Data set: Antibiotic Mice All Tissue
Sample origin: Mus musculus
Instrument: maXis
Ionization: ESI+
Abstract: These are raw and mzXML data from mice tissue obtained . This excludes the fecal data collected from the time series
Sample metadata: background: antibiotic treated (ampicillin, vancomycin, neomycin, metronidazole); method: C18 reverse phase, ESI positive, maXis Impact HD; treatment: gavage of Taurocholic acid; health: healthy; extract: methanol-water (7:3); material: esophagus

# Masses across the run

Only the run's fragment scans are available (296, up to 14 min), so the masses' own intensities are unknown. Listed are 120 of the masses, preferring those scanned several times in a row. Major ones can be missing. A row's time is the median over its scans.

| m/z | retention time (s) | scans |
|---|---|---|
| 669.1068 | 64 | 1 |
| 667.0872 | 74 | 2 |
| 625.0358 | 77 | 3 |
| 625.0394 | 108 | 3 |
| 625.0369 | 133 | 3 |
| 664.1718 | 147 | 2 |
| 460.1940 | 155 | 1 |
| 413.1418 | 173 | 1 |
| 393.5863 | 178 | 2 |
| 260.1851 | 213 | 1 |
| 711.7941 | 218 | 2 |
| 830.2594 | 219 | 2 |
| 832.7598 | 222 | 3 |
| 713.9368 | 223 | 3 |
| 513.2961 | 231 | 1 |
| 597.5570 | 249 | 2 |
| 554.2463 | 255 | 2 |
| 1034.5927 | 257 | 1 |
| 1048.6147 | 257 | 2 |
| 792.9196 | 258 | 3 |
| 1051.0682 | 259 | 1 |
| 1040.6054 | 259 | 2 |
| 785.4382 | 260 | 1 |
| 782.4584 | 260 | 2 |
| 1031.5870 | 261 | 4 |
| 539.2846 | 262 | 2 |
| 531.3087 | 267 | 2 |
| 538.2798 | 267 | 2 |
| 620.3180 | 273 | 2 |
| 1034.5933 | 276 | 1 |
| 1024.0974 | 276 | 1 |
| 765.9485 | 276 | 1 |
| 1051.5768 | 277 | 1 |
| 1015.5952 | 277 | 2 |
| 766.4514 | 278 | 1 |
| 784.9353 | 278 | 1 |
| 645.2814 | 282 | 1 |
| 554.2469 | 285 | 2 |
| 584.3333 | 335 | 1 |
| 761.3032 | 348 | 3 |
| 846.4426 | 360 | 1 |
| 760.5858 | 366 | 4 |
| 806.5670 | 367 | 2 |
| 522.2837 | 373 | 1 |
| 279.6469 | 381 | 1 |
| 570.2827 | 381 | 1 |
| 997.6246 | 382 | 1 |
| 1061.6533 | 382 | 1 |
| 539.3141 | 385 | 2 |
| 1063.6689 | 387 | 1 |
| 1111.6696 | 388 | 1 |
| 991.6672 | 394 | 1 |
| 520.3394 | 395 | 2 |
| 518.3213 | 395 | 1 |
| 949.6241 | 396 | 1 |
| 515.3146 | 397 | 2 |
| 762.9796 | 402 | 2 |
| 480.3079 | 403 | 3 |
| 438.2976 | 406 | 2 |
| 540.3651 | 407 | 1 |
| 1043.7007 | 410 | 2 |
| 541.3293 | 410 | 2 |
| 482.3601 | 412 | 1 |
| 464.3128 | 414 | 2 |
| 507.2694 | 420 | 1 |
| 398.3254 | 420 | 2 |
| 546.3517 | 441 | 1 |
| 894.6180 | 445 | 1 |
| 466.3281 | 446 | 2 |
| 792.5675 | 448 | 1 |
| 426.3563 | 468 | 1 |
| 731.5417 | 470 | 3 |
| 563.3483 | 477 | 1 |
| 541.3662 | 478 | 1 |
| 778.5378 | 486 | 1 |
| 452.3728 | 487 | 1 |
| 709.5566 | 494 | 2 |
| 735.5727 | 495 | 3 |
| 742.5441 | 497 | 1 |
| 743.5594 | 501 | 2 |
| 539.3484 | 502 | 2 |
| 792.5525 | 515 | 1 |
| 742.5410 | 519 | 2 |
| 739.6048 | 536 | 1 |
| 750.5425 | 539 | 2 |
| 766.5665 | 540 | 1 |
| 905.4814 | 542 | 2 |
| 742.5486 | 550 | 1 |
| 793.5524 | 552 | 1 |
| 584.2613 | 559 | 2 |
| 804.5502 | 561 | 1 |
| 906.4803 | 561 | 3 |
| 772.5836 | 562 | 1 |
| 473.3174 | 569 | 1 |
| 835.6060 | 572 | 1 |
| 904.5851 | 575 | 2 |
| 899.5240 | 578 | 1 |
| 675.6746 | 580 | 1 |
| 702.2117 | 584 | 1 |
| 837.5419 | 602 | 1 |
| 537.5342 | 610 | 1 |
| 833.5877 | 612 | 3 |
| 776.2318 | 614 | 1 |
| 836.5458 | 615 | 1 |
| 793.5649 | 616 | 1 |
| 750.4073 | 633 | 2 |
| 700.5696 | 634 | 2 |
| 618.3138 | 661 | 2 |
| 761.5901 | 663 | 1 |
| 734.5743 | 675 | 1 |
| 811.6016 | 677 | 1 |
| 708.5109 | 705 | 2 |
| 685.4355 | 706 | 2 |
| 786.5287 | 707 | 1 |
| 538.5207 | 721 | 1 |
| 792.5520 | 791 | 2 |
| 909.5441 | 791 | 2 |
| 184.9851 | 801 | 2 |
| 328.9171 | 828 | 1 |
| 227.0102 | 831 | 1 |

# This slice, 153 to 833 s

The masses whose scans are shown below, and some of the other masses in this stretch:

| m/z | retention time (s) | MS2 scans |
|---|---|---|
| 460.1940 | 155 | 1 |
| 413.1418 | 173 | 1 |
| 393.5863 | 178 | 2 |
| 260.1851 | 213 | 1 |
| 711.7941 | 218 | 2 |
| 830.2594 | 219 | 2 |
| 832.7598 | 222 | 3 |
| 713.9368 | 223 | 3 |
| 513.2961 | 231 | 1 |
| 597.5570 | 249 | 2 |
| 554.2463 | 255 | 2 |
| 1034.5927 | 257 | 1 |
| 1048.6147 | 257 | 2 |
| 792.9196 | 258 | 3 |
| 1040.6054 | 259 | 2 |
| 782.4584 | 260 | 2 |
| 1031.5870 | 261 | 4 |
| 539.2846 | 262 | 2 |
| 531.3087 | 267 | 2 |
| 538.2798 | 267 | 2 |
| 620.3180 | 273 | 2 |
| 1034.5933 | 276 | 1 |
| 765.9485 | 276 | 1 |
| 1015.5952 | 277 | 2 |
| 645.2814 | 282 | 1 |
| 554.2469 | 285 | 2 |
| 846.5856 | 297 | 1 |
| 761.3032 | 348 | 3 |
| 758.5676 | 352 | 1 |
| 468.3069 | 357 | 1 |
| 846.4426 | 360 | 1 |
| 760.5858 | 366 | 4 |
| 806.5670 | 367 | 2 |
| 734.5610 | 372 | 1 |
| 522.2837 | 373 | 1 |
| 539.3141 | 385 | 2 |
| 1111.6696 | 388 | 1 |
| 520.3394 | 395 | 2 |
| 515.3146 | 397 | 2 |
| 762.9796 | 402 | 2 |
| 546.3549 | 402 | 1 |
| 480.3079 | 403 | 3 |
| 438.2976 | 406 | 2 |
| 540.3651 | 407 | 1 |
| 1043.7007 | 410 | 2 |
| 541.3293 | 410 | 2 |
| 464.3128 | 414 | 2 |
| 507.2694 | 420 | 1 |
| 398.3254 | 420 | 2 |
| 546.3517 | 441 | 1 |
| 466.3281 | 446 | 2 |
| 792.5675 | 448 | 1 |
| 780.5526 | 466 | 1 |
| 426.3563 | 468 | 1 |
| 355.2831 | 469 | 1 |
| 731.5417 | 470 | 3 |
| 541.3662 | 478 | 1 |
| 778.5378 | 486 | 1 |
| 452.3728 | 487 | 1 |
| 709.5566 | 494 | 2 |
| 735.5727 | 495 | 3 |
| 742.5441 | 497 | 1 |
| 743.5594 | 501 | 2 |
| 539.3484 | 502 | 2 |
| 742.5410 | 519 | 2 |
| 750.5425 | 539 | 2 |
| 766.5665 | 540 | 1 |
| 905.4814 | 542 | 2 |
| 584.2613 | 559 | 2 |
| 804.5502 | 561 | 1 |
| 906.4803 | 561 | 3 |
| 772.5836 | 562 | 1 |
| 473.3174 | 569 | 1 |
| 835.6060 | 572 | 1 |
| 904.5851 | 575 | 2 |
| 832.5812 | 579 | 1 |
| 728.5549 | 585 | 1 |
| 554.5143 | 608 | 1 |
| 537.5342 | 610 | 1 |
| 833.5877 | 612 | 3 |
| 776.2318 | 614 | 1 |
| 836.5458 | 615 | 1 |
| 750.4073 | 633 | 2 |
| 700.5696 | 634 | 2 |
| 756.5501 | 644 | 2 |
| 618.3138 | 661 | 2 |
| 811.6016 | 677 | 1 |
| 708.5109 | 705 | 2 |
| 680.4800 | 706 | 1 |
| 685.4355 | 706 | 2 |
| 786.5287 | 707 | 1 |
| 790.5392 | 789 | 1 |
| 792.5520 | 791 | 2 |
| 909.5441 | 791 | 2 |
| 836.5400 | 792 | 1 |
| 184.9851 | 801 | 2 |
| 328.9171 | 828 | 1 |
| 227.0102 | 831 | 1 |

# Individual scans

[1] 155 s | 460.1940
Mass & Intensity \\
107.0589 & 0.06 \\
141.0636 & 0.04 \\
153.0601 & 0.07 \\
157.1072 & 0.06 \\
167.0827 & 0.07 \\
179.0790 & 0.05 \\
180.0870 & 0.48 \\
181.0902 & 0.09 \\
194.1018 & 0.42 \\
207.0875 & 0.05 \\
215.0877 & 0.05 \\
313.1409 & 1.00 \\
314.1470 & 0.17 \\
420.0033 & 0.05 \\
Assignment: 5-methyltetrahydrofolic acid, CN1c2c(nc(N)[nH]c2=O)NCC1CNc1ccc(C(=O)NC(CCC(=O)O)C(=O)O)cc1; C20H25N7O6, [M+H]+. No standard was run.
Structure candidates for C20H25N7O6 [M+H]+, most likely first:
- 92% 5-methyltetrahydrofolic acid, CN1c2c(nc(N)[nH]c2=O)NCC1CNc1ccc(C(=O)NC(CCC(=O)O)C(=O)O)cc1
- 8% other
Assigned peaks:
- 215.0877 = C6H11N6O3+
- 207.0875 = C9H11N4O2+
- 194.1018 = C7H16NO5+
- 157.1072 = C6H13N4O+

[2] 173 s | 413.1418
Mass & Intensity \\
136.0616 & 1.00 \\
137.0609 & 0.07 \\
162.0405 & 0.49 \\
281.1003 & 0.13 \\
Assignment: C15H20N6O8, [M+H]+: N6-Threonylcarbamoyladenosine or an isomer (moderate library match). C(O)C1OC(n2cnc3c(NC(=O)NC(C(=O)O)C(C)O)ncnc32)C(O)C1O.
Assigned peaks:
- 162.0405 = C6H4N5O+
- 136.0616 = C5H6N5+

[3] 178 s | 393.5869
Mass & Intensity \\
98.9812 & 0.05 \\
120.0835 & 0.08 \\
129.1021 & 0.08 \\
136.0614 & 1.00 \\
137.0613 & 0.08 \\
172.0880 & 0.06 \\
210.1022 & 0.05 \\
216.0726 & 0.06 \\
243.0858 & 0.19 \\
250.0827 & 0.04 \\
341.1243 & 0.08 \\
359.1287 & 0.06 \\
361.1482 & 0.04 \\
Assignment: Low-mass fragments fit 136.0614 C5H6N5+, 129.1021 C6H13N2O+.

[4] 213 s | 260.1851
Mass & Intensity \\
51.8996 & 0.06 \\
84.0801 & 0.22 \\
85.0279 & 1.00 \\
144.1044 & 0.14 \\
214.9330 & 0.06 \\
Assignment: Ion formula C13H26NO4+; adduct and structure open. Likely class: Fatty Acyls.
Assigned peaks:
- 85.0279 = C4H5O2+
- 84.0801 = C5H10N+

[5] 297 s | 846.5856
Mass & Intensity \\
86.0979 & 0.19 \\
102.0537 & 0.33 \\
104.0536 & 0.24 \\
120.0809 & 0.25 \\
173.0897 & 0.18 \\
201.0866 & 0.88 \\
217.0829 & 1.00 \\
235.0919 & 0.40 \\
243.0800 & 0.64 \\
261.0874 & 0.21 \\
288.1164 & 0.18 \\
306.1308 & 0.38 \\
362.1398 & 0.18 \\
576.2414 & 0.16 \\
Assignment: Low-mass fragments fit 120.0809 C8H10N+.

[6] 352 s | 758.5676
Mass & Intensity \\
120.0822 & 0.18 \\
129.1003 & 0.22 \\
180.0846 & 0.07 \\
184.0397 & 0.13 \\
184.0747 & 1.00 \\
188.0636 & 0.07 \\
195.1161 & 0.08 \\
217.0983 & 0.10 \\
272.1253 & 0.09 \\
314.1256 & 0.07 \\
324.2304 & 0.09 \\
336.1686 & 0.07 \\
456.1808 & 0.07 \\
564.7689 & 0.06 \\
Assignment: C42H81NO8P+; most likely C42H80NO8P as [M+H]+. No structure assigned. Likely class: Glycerophospholipids.
Assigned peaks:
- 324.2304 = C22H30NO+
- 272.1253 = C9H23NO6P+
- 217.0983 = C10H18O3P+
- 195.1161 = C15H15+
- 184.0397 = C11H6NO2+

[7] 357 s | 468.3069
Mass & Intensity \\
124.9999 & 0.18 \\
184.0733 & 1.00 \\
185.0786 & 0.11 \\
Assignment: Ion formula C22H47NO7P+; adduct and structure open. Likely class: Glycerophospholipids.
Assigned peaks:
- 124.9999 = C2H6O4P+

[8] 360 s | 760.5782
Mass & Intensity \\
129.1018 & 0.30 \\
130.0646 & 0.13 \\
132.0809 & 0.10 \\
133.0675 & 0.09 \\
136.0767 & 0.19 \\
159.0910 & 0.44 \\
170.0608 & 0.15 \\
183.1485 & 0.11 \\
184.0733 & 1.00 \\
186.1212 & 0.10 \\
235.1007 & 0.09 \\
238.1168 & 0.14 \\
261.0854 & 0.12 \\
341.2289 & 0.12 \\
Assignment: Low-mass fragments fit 159.0910 C10H11N2+, 132.0809 C9H10N+, 130.0646 C9H8N+, 129.1018 C6H13N2O+.

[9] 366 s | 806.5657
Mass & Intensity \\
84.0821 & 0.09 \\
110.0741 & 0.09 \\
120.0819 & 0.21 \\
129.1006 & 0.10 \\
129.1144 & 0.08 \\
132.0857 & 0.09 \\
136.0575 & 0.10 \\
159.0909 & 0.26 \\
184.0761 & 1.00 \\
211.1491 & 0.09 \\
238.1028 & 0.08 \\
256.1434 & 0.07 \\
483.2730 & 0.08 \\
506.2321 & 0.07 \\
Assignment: C46H81NO8P+; most likely C46H80NO8P as [M+H]+. No structure assigned. Likely class: Glycerophospholipids. A better scan would help confirm this.

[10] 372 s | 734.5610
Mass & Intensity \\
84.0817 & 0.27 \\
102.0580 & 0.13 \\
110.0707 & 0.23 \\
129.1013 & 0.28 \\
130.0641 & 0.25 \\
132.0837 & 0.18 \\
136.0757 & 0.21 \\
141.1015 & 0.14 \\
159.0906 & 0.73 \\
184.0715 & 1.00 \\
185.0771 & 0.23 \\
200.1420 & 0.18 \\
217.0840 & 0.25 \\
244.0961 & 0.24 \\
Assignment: Low-mass fragments fit 141.1015 C7H13N2O+, 136.0757 C8H10NO+, 110.0707 C5H8N3+.

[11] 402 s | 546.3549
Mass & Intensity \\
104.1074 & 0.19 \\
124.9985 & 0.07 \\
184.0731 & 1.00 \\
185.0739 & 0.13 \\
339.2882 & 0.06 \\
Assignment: Ion formula C28H53NO7P+; adduct and structure open.
Assigned peaks:
- 339.2882 = C21H39O3+
- 124.9985 = C2H6O4P+
- 104.1074 = C5H14NO+

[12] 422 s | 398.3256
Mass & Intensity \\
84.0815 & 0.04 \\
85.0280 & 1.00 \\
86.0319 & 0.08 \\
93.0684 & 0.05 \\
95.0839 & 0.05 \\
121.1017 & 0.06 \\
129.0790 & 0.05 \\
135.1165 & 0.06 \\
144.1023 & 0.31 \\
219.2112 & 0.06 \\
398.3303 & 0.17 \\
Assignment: Lipid: CAR 16:1 (C23H43NO4, [M+H]+). Double-bond position and branching are not determined.
Assigned peaks:
- 144.1023 = C7H14NO2+
- 135.1165 = C10H15+
- 121.1017 = C9H13+
- 85.0280 = C4H5O2+
- 84.0815 = C5H10N+

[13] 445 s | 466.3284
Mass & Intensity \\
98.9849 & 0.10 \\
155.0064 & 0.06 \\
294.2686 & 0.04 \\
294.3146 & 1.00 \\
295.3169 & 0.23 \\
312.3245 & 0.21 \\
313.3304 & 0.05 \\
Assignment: Lipid LPE O-18:1 (C23H48NO6P, [M+H]+), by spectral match. Compound class: ether lysophosphatidylethanolamine.
Assigned peaks:
- 312.3245 = C20H42NO+
- 294.3146 = C20H40N+

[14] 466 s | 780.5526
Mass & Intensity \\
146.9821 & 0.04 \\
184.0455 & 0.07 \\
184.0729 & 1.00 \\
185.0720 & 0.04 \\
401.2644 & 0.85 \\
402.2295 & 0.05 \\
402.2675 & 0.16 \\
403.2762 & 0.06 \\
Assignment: C44H79NO8P+; most likely C44H78NO8P as [M+H]+. No structure assigned. Likely class: Glycerophospholipids.
Assigned peaks:
- 401.2644 = C18H42O7P+

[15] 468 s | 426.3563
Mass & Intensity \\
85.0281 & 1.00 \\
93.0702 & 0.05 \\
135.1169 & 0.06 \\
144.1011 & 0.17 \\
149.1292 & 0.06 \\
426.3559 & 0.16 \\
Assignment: Ion formula C25H48NO4+; adduct and structure open. Likely class: Fatty Acyls.
Assigned peaks:
- 426.3559 = C25H48NO4+ (precursor)
- 144.1011 = C7H14NO2+
- 135.1169 = C10H15+
- 93.0702 = C7H9+
- 85.0281 = C4H5O2+

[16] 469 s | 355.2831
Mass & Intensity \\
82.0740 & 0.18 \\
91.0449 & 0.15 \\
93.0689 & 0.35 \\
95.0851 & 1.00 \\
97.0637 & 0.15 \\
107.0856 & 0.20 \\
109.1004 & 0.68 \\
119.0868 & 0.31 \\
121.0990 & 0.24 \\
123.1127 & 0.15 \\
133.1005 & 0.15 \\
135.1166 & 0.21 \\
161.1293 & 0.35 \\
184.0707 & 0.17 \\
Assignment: C21H39O4+; most likely C21H38O4 as [M+H]+. No structure assigned. Likely class: Fatty Acyls.
Assigned peaks:
- 135.1166 = C10H15+
- 133.1005 = C10H13+
- 109.1004 = C8H13+
- 107.0856 = C8H11+
- 97.0637 = C6H9O+
- 95.0851 = C7H11+
- 93.0689 = C7H9+

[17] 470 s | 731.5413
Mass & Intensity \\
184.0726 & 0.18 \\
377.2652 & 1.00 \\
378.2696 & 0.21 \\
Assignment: Elutes with scan 16, and the two masses fit one molecule, C21H38O4, as [M+H]+ there and [2M+Na]+ here. That would make the ion C42H76NaO8+.
Assigned peaks:
- 377.2652 = C21H38NaO4+

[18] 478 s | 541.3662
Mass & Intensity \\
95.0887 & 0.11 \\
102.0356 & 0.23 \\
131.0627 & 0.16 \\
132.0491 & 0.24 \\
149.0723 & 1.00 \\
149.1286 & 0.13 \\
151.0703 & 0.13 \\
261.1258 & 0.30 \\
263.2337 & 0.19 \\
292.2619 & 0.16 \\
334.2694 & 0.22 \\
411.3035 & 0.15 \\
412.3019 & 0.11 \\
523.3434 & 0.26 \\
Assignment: Ion formula probably C29H53N2O5S+.

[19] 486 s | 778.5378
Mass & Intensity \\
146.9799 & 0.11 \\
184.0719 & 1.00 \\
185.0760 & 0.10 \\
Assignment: Lipid PC 36:6 (C44H76NO8P, [M+H]+); chains and positions are not fixed.

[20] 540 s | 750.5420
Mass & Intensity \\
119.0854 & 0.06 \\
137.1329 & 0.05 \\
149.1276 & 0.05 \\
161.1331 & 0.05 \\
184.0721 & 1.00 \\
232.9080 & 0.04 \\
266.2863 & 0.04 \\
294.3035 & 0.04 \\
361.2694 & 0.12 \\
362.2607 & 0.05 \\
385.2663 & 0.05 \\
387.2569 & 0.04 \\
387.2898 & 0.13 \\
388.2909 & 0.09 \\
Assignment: Ion formula probably C43H77NO7P+. Likely class: Glycerophospholipids.
Assigned peaks:
- 137.1329 = C10H17+
- 119.0854 = C9H11+

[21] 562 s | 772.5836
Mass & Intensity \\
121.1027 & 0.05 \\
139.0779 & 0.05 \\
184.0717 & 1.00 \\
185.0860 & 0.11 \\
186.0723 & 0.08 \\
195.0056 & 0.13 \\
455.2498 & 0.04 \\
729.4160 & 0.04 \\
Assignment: Ion formula probably C43H83NO8P+.
Assigned peaks:
- 195.0056 = C5H8O6P+

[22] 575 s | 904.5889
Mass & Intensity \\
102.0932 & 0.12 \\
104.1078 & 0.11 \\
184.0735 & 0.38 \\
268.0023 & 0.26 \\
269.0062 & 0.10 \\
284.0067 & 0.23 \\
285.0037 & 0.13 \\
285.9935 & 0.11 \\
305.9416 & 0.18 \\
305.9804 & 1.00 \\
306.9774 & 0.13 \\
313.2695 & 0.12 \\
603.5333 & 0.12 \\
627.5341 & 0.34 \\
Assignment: Ion formula probably C47H87NO13P+.

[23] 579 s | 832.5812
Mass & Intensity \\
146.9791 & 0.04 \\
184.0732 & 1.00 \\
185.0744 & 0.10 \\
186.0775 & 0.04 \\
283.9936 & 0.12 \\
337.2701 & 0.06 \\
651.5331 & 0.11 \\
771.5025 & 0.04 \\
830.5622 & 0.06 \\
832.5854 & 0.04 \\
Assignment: C48H83NO8P+; most likely C48H82NO8P as [M+H]+. No structure assigned. Likely class: Glycerophospholipids.
Assigned peaks:
- 832.5854 = C48H83NO8P+ (precursor)
- 651.5331 = C43H71O4+

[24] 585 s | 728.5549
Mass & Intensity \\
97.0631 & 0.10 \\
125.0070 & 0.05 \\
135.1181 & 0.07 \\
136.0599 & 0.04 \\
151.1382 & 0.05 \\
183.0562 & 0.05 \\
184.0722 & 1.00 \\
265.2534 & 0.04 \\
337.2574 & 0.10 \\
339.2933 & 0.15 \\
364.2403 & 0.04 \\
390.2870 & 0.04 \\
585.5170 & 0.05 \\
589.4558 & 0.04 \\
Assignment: Formula only (level 4): ion C41H79NO7P+; adduct uncertain.
Assigned peaks:
- 589.4558 = C33H66O6P+
- 136.0599 = C4H10NO4+

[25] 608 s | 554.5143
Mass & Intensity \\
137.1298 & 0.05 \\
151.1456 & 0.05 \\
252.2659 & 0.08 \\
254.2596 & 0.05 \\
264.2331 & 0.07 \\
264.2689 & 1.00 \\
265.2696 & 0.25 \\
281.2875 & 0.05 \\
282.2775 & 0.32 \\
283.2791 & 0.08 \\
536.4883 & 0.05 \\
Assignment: Ion formula C34H68NO4+; adduct and structure open.

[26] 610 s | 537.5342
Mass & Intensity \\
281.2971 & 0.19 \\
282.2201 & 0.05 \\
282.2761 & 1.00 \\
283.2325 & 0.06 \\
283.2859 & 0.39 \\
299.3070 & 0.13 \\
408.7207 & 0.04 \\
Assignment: Ion formula C34H69N2O2+; adduct and structure open. A better scan would help confirm this. Some main peaks are unassigned, so the spectrum may be mixed.

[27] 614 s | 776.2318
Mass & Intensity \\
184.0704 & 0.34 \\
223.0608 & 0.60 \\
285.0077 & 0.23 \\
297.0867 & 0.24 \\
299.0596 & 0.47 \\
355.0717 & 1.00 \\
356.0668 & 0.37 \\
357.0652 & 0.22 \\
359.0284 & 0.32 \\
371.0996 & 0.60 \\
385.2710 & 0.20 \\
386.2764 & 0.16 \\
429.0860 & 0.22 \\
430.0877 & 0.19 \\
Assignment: Reads as siloxane background ion.

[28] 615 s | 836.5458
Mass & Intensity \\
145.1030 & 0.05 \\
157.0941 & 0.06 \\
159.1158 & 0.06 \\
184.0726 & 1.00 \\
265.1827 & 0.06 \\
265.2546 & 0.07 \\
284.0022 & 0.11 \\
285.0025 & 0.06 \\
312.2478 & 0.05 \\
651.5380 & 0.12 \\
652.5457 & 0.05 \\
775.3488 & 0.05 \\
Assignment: Ion formula probably C46H79NO10P+. A better scan would help confirm this.
Assigned peaks:
- 159.1158 = C12H15+

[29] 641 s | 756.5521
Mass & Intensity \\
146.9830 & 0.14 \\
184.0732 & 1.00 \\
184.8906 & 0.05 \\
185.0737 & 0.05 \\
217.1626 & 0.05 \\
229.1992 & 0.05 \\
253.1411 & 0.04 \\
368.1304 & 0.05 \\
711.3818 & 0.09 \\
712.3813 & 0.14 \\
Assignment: Ion formula probably C42H79NO8P+.
Assigned peaks:
- 146.9830 = C4H4O4P+

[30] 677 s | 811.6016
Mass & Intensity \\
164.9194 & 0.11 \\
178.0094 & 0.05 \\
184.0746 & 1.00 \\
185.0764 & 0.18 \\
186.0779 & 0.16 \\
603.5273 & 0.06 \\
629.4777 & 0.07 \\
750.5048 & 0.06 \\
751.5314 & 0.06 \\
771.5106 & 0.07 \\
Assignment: Likely the lipid PC 38:4 (C46H84NO8P, [M+H]+). The selected precursor is its M+1 isotope peak.

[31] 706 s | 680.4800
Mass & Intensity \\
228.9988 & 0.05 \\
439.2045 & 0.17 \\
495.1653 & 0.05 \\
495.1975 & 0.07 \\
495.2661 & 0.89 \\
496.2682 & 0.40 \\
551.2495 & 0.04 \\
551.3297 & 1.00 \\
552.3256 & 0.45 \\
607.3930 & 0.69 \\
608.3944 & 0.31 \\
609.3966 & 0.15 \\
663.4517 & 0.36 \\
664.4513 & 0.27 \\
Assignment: Ion formula probably C42H67NO4P+. A better scan would help confirm this.

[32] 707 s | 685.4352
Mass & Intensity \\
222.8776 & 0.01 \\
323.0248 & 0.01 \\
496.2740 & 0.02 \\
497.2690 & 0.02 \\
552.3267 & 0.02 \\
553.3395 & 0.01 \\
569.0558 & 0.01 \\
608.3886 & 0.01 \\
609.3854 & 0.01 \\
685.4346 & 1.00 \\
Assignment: Ion formula probably C42H63NaO4P+. This ion alone may not settle the call.

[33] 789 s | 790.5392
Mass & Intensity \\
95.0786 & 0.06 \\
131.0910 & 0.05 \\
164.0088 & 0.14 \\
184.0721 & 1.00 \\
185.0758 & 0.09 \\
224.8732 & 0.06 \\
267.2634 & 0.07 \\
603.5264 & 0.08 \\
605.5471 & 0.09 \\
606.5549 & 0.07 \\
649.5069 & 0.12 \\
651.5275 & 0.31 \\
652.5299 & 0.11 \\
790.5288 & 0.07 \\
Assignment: Ion formula probably C45H77NO8P+. A better scan would help confirm this.
Assigned peaks:
- 790.5288 = C45H77NO8P+ (precursor)
- 605.5471 = C39H73O4+

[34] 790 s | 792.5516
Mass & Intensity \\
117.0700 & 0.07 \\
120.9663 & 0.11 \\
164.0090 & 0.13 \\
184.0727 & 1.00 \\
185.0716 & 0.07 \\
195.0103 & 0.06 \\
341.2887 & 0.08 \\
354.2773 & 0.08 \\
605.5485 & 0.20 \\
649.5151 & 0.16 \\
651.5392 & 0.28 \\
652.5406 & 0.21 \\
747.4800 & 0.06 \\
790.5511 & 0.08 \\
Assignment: Ion formula probably C45H79NO8P+.
Assigned peaks:
- 652.5406 = C39H75NO4P+
- 605.5485 = C39H73O4+
- 354.2773 = C24H36NO+
- 117.0700 = C9H9+

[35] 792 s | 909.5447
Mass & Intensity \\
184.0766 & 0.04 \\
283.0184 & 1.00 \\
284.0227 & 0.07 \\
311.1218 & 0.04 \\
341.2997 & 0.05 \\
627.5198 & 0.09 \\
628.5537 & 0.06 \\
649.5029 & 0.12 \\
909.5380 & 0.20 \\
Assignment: Likely the lipid PI 38:4 (C47H83O13P, [M+Na]+).
Assigned peaks:
- 909.5380 = C47H83NaO13P+ (precursor)
- 649.5029 = C39H69O7+
- 627.5198 = C37H71O7+
- 311.1218 = C10H25NaO7P+
- 283.0184 = C6H13NaO9P+

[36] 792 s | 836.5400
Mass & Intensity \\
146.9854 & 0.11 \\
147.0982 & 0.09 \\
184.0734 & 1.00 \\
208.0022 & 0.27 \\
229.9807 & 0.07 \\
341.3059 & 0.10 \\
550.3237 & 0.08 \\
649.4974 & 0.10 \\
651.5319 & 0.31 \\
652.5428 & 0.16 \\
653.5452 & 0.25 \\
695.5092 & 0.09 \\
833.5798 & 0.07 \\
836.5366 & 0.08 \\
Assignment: Likely the lipid PS 40:6 (C46H78NO10P, [M+H]+). A better scan would help confirm this.
Assigned peaks:
- 836.5366 = C46H79NO10P+ (precursor)
- 652.5428 = C39H75NO4P+

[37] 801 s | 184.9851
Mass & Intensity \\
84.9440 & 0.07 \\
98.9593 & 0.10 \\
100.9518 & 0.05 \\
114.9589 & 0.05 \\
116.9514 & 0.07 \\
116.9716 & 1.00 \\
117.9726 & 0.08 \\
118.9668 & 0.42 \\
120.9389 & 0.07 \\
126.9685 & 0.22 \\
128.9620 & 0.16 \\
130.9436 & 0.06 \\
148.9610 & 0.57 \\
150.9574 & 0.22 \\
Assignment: Reads as inorganic or metal-containing ion.

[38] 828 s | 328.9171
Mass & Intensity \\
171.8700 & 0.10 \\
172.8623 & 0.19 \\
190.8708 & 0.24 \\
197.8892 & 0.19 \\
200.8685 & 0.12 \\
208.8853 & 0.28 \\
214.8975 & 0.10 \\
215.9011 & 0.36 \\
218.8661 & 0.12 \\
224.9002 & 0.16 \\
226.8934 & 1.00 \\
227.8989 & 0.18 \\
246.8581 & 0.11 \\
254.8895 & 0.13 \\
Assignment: Reads as inorganic or metal-containing ion.

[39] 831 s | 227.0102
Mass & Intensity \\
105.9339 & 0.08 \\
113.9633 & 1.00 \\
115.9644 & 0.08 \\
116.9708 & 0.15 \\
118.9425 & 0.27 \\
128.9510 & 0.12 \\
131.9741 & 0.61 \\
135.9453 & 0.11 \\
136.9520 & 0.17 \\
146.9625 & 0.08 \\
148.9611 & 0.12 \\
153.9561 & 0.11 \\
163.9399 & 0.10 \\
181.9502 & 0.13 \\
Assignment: Reads as inorganic or metal-containing ion.

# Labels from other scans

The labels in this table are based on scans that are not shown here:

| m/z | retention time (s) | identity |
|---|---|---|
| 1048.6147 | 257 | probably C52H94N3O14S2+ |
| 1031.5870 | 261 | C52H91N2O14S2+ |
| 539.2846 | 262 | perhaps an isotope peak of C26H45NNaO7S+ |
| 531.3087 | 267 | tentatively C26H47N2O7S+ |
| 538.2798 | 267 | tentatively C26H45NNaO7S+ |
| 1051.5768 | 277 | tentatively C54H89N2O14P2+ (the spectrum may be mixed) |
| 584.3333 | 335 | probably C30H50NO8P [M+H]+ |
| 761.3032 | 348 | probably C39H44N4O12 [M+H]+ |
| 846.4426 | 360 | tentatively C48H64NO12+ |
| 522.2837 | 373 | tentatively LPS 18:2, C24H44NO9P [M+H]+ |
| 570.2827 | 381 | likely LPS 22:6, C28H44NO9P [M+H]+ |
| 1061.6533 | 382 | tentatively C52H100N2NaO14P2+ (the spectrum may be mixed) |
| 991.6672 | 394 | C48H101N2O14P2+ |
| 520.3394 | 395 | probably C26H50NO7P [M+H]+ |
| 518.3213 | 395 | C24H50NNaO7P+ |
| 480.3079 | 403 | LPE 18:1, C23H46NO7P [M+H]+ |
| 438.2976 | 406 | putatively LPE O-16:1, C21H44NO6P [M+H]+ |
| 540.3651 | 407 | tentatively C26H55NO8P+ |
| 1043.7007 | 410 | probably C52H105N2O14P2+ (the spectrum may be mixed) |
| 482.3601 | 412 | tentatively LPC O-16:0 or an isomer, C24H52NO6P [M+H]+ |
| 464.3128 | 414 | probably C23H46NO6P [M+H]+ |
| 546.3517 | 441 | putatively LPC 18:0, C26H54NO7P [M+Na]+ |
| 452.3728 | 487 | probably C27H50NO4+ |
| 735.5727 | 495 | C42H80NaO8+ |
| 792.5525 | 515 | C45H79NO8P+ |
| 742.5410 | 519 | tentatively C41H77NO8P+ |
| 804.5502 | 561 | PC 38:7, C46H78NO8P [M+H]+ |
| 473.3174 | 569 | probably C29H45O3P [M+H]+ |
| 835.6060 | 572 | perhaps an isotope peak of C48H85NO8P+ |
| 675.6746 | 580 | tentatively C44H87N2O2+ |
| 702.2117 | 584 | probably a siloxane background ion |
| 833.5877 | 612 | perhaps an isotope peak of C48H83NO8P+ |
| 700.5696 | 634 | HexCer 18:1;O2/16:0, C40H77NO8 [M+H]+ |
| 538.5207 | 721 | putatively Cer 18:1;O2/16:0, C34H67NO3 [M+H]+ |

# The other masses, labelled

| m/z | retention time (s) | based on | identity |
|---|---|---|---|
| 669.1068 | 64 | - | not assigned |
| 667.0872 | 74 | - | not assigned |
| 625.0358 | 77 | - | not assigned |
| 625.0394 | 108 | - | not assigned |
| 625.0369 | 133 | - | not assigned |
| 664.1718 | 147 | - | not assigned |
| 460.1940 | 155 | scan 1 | 5-methyltetrahydrofolic acid, C20H25N7O6 [M+H]+ |
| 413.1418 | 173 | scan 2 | tentatively N6-Threonylcarbamoyladenosine or an isomer, C15H20N6O8 [M+H]+ |
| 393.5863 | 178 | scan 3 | not assigned |
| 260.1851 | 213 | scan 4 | C13H26NO4+ |
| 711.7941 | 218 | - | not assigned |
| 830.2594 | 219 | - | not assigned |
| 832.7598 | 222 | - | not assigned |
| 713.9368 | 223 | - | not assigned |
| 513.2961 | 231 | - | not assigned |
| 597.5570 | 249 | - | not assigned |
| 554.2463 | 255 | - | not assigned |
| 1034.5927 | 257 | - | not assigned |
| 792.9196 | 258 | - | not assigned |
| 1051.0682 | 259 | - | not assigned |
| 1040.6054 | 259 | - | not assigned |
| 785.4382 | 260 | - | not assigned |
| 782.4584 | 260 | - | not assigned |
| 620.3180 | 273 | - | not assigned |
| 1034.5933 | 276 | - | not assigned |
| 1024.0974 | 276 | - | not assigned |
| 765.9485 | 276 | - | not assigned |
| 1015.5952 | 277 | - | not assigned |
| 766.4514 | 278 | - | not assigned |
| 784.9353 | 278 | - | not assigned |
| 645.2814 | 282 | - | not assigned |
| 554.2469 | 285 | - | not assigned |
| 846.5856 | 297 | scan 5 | not assigned |
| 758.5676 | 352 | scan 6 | probably C42H80NO8P [M+H]+ |
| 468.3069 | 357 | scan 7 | C22H47NO7P+ |
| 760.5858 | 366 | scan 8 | not assigned |
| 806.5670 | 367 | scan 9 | probably C46H80NO8P [M+H]+ |
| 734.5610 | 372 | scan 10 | not assigned |
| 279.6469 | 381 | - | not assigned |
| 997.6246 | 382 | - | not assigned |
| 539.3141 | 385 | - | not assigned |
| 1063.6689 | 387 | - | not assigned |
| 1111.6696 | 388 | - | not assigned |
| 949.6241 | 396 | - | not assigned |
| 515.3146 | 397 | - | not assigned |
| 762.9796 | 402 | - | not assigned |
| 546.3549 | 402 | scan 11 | C28H53NO7P+ |
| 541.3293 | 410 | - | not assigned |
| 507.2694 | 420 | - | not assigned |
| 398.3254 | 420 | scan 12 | CAR 16:1, C23H43NO4 [M+H]+ |
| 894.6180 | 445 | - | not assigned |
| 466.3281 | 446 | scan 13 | putatively LPE O-18:1, C23H48NO6P [M+H]+ |
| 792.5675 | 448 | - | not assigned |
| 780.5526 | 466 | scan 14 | probably C44H78NO8P [M+H]+ |
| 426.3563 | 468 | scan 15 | C25H48NO4+ |
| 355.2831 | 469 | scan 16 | probably C21H38O4 [M+H]+ |
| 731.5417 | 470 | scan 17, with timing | probably [2M+Na]+ of the molecule that gives 355.2831 (C21H38O4) |
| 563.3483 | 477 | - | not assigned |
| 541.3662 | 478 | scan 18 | tentatively C29H53N2O5S+ |
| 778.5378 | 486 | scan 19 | PC 36:6, C44H76NO8P [M+H]+ |
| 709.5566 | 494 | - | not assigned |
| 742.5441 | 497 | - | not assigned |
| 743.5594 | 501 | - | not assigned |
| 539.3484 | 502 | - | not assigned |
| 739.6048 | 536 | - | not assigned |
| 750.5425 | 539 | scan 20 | tentatively C43H77NO7P+ |
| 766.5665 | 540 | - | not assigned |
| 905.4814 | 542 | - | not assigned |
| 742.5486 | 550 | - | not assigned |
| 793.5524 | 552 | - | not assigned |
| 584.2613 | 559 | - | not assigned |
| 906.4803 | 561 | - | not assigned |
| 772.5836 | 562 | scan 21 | tentatively C43H83NO8P+ |
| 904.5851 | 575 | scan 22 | tentatively C47H87NO13P+ |
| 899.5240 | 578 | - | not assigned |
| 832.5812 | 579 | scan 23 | probably C48H82NO8P [M+H]+ |
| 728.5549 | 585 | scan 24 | C41H79NO7P+ |
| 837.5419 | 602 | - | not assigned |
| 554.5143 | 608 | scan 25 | probably C34H68NO4+ |
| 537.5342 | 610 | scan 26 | probably C34H69N2O2+ (the spectrum may be mixed) |
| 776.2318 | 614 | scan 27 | probably a siloxane background ion |
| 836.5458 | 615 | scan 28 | tentatively C46H79NO10P+ |
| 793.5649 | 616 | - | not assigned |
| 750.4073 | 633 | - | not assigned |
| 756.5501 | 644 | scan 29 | tentatively C42H79NO8P+ |
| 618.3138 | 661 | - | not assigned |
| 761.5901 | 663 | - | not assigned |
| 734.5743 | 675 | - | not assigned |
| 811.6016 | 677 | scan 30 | perhaps an isotope peak of C46H85NO8P+ |
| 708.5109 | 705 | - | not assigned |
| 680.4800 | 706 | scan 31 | tentatively C42H67NO4P+ |
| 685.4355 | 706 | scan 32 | tentatively C42H63NaO4P+ |
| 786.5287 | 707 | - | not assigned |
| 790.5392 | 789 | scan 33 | tentatively C45H77NO8P+ |
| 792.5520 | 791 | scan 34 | tentatively C45H79NO8P+ |
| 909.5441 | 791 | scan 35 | likely PI 38:4, C47H83O13P [M+Na]+ |
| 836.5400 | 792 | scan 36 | likely PS 40:6, C46H78NO10P [M+H]+ |
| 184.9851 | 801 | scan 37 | probably an inorganic or metal-containing ion |
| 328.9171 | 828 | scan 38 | probably an inorganic or metal-containing ion |
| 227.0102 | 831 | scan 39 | probably an inorganic or metal-containing ion |

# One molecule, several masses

- At 469 s, 2 masses probably come from one molecule, C21H38O4: 355.2831 [M+H]+ and 731.5417 [2M+Na]+.